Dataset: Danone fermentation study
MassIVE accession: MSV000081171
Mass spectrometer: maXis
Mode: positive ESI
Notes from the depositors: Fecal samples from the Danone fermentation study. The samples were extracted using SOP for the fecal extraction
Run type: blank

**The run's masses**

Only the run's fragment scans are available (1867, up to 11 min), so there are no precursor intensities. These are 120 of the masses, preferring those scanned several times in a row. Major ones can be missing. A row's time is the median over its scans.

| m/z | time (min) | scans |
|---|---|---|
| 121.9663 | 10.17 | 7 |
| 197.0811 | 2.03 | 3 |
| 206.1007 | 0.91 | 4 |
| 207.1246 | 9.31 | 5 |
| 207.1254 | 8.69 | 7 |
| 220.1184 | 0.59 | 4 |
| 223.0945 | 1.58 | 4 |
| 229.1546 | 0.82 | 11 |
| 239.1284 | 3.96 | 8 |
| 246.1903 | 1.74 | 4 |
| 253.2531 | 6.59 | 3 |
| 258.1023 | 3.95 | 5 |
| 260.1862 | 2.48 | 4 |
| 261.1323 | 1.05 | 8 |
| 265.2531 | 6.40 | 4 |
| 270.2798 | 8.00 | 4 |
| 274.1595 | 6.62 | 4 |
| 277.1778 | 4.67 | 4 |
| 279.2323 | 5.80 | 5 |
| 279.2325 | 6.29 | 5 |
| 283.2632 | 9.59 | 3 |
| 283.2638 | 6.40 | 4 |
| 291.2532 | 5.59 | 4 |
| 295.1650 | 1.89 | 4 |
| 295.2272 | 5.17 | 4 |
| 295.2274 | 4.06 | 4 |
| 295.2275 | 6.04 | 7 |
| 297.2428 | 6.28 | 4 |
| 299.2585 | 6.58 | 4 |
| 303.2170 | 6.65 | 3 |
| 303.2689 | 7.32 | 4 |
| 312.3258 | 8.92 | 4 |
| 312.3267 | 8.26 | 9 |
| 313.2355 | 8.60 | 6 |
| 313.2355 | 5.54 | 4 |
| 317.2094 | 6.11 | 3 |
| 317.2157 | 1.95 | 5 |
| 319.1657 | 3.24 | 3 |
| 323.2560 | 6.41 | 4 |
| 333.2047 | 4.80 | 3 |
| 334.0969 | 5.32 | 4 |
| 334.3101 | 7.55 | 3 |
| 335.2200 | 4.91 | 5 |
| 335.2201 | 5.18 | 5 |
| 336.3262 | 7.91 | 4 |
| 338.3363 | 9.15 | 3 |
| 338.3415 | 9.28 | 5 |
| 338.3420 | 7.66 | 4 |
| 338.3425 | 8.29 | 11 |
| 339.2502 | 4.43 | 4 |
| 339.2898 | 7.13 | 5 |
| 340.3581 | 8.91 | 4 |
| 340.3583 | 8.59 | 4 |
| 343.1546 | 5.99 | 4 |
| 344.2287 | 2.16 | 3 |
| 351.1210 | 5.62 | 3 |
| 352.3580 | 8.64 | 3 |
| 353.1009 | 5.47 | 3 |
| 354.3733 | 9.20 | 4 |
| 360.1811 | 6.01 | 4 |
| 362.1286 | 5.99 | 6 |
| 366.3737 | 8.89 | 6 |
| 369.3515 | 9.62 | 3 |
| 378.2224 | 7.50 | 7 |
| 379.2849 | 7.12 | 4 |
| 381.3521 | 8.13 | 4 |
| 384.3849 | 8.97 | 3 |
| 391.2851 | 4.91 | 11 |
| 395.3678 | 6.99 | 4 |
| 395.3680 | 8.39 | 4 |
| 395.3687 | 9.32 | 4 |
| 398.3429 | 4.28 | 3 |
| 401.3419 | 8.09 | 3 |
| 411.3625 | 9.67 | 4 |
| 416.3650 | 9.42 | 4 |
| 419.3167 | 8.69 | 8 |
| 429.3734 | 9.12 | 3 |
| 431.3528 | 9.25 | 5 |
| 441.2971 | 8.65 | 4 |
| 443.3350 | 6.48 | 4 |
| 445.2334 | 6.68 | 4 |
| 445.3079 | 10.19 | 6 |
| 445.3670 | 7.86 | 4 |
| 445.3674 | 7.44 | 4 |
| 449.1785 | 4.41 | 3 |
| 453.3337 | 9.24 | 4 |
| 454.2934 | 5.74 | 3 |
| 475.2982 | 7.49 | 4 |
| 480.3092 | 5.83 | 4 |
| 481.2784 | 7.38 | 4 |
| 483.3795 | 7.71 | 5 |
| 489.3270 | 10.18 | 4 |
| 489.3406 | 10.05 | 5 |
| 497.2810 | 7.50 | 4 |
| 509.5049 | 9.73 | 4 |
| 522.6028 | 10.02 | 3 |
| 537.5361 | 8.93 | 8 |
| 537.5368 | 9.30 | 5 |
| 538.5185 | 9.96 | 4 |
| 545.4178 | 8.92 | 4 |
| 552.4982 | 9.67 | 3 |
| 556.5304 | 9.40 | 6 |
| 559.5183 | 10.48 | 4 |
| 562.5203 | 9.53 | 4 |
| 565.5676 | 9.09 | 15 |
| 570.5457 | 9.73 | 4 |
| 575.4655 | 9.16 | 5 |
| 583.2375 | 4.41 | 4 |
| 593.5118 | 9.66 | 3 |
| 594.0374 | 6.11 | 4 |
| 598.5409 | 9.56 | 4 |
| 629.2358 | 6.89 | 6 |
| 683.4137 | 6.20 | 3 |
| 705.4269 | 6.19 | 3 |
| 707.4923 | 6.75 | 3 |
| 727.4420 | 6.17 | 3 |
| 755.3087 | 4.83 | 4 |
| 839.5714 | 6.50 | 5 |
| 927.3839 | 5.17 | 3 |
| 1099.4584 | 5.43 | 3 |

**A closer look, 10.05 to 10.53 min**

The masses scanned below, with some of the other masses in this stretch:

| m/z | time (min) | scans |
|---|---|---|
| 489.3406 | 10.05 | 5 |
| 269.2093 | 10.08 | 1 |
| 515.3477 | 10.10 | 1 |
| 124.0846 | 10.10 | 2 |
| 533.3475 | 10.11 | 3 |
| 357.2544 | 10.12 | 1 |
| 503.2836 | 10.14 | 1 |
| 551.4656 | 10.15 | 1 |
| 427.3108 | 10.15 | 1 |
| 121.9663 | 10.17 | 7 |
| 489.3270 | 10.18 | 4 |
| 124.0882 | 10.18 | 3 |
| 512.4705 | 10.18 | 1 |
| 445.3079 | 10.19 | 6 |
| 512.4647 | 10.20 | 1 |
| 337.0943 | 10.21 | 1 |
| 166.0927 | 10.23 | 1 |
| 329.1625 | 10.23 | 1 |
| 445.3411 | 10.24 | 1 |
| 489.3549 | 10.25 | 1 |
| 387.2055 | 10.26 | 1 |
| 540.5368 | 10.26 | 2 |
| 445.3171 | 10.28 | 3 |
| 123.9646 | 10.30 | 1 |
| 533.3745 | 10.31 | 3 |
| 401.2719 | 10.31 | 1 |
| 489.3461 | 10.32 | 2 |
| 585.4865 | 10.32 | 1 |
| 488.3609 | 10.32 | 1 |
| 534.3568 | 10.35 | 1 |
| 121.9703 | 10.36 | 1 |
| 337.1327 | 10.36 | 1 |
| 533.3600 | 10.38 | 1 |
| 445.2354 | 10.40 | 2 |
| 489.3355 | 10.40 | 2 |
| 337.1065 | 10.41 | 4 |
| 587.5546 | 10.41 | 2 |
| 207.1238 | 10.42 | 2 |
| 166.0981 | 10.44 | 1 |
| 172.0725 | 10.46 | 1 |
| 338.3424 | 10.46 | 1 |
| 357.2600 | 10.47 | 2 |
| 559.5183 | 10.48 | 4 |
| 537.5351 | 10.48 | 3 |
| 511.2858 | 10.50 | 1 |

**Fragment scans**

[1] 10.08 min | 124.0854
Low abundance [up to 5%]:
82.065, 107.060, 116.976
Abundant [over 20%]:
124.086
Likely formula C6H9N3 ([M+H]+, ion C6H10N3+).
Annotated peaks: 124.086 precursor; 107.060 C6H7N2+ (NH3 lost); 82.065 C5H8N+ (CH2N2 lost)
Chance of each structure for C6H9N3 [M+H]+: 2-amino-4,6-dimethylpyrimidine, Cc1cc(C)nc(N)n1 0.20; something else 0.80

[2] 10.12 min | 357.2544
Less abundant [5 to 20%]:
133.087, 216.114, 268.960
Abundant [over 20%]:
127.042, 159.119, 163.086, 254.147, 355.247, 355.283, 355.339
Low-mass fragments fit 133.087 C6H13O3+. Commonly read as 133.087 (polyethylene glycol unit), though other structures fit.

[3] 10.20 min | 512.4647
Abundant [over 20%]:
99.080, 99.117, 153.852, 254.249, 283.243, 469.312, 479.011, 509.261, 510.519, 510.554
Low-mass fragments fit 99.117 C7H15+.

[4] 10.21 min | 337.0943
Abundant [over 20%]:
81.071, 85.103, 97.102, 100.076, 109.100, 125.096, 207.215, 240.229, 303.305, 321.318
Low-mass fragments fit 100.076 C5H10NO+, 97.102 C7H13+, 81.071 C6H9+.

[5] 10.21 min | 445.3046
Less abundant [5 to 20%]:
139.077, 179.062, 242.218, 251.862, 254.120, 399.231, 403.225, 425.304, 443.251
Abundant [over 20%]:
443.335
Low-mass fragments fit 139.077 C8H11O2+.

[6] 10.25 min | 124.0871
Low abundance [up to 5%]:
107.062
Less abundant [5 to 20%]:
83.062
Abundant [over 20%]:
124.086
Composition C6H10N3+; not identified further. A better scan would help confirm this.

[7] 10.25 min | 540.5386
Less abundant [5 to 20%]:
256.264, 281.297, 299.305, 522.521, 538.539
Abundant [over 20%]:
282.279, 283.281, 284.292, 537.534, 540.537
Best ion formula, uncertain: C34H70NO3+. A better scan would help confirm this.

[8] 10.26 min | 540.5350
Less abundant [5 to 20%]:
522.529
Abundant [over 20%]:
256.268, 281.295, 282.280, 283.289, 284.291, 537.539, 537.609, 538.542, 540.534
Composition C34H70NO3+; not identified further. Some main peaks are unassigned, so the spectrum may be mixed.

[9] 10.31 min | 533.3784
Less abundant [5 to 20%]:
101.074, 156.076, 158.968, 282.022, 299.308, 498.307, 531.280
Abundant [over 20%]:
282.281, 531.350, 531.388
Not annotated.

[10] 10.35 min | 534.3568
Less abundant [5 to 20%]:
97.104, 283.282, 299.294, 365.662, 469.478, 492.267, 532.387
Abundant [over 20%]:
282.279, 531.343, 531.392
Best ion formula, uncertain: C27H53NO7P+.

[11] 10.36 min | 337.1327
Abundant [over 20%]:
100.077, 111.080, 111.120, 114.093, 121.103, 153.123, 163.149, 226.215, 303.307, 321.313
Low-mass fragments fit 163.149 C12H19+, 121.103 C9H13+, 100.077 C5H10NO+.

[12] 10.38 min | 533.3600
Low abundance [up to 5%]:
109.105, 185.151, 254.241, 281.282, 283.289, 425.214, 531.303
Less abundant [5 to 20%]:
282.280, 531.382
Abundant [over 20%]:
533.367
No confident match or formula.

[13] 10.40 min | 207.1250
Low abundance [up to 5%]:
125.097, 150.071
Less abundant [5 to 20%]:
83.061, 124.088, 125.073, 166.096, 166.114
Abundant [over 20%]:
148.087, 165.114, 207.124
Likely formula C10H14N4O ([M+H]+, ion C10H15N4O+).
Annotated peaks: 207.124 precursor; 165.114 C8H13N4+ (C2H2O lost); 148.087 C8H10N3+ (C2H5NO lost); 125.097 C8H13O+ (C2H2N4 lost); 124.088 C6H10N3+ (C4H5NO lost); 83.061 C4H7N2+

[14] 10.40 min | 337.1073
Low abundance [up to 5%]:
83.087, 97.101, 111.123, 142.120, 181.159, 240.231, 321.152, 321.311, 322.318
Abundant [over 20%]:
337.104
Low-mass fragments fit 97.101 C7H13+, 83.087 C6H11+.

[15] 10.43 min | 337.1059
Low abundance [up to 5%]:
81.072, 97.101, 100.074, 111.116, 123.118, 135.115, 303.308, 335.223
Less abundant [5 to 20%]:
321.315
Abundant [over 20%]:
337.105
Low-mass fragments fit 123.118 C9H15+, 97.101 C7H13+.

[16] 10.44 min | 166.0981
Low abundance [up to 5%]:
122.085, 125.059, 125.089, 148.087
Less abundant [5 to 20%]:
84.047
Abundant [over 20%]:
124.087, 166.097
Likely formula C8H11N3O ([M+H]+, ion C8H12N3O+).
Annotated peaks: 166.097 precursor; 124.087 C6H10N3+ (C2H2O lost)
Chance of each structure for C8H11N3O [M+H]+: N-(4,6-dimethylpyrimidin-2-yl)acetamide, CC(=O)Nc1nc(C)cc(C)n1 0.05; N-(2,5-dimethylpyrimidin-4-yl)acetamide, CC(=O)Nc1nc(C)ncc1C (in silico) 0.05; something else 0.90

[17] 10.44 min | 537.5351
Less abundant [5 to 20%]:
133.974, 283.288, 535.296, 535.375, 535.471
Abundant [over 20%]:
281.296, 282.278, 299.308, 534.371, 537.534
Best ion formula, uncertain: C34H69N2O2+.

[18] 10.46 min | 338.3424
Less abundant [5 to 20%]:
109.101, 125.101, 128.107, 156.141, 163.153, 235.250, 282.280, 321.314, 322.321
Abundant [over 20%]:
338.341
Composition C22H44NO+; not identified further.

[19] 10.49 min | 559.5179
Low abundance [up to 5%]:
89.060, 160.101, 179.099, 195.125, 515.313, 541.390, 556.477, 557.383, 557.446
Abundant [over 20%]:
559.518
Composition C34H68N2NaO2+; not identified further. This ion alone may not settle the call.

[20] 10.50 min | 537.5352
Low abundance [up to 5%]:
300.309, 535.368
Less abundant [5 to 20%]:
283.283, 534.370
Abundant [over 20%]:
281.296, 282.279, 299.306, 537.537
Tentatively N-[2-(hexadecanoylamino)ethyl]hexadecanamide, CCCCCCCCCCCCCCCC(=O)NCCNC(=O)CCCCCCCCCCCCCCC or a related isomer (C34H68N2O2, [M+H]+). Likely class: Fatty Acyls.
Annotated peaks: 537.537 precursor; 299.306 C18H39N2O+; 282.279 C18H36NO+; 281.296 C18H37N2+
Chance of each structure for C34H68N2O2 [M+H]+: N-[2-(hexadecanoylamino)ethyl]hexadecanamide, CCCCCCCCCCCCCCCC(=O)NCCNC(=O)CCCCCCCCCCCCCCC 0.40; something else 0.60

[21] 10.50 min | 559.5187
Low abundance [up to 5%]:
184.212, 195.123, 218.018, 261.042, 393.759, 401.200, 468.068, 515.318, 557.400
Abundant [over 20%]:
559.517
Elutes with scan 20, and together they fit one molecule, C34H68N2O2, as [M+H]+ there and [M+Na]+ here. So this ion is probably C34H68N2NaO2+.

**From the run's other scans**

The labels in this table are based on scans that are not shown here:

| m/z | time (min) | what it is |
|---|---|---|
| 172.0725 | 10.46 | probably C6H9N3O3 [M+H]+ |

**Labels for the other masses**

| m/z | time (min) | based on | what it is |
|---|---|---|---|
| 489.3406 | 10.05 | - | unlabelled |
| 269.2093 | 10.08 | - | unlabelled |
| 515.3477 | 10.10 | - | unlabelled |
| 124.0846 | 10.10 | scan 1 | probably C6H9N3 [M+H]+ |
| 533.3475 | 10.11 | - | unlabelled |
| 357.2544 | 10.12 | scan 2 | unlabelled |
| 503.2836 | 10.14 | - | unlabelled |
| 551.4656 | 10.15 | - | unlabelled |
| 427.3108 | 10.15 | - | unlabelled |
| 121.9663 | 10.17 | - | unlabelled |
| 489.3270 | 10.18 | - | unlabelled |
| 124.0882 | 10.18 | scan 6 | probably C6H10N3+ |
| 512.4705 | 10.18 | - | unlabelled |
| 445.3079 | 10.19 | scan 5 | unlabelled |
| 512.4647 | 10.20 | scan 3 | unlabelled |
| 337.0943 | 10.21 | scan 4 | unlabelled |
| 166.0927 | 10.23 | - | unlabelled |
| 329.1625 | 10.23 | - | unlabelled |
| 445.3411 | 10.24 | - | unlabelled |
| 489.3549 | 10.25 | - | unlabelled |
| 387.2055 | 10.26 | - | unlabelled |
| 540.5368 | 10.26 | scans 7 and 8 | tentatively C34H70NO3+ |
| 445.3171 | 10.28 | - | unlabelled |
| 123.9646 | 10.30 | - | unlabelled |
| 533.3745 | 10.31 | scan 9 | unlabelled |
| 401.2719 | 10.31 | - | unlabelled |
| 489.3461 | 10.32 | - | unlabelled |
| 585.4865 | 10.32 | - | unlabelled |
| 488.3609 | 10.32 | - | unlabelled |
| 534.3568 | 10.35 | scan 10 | tentatively C27H53NO7P+ |
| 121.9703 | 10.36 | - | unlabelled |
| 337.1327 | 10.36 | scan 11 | unlabelled |
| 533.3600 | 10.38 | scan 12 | unlabelled |
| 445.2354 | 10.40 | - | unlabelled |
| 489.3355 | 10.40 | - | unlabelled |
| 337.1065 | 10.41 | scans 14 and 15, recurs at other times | unlabelled (perhaps background, or a peak's tail) |
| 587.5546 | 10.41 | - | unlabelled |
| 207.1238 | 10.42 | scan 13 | probably C10H14N4O [M+H]+ |
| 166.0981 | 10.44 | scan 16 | probably C8H11N3O [M+H]+ |
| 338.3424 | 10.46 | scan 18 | probably C22H44NO+ |
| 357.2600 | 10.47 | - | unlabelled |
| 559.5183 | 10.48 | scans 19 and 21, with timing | probably [M+Na]+ of the molecule that gives 537.5351 (tentatively N-[2-(hexadecanoylamino)ethyl]hexadecanamide or an isomer), usually a lab contaminant |
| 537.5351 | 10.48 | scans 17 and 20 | tentatively N-[2-(hexadecanoylamino)ethyl]hexadecanamide or an isomer, C34H68N2O2 [M+H]+, usually a lab contaminant |
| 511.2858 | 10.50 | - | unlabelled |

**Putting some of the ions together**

- At 10.48 min, 2 masses probably come from one molecule, tentatively N-[2-(hexadecanoylamino)ethyl]hexadecanamide or an isomer (C34H68N2O2), usually a lab contaminant: 537.5351 [M+H]+ and 559.5183 [M+Na]+.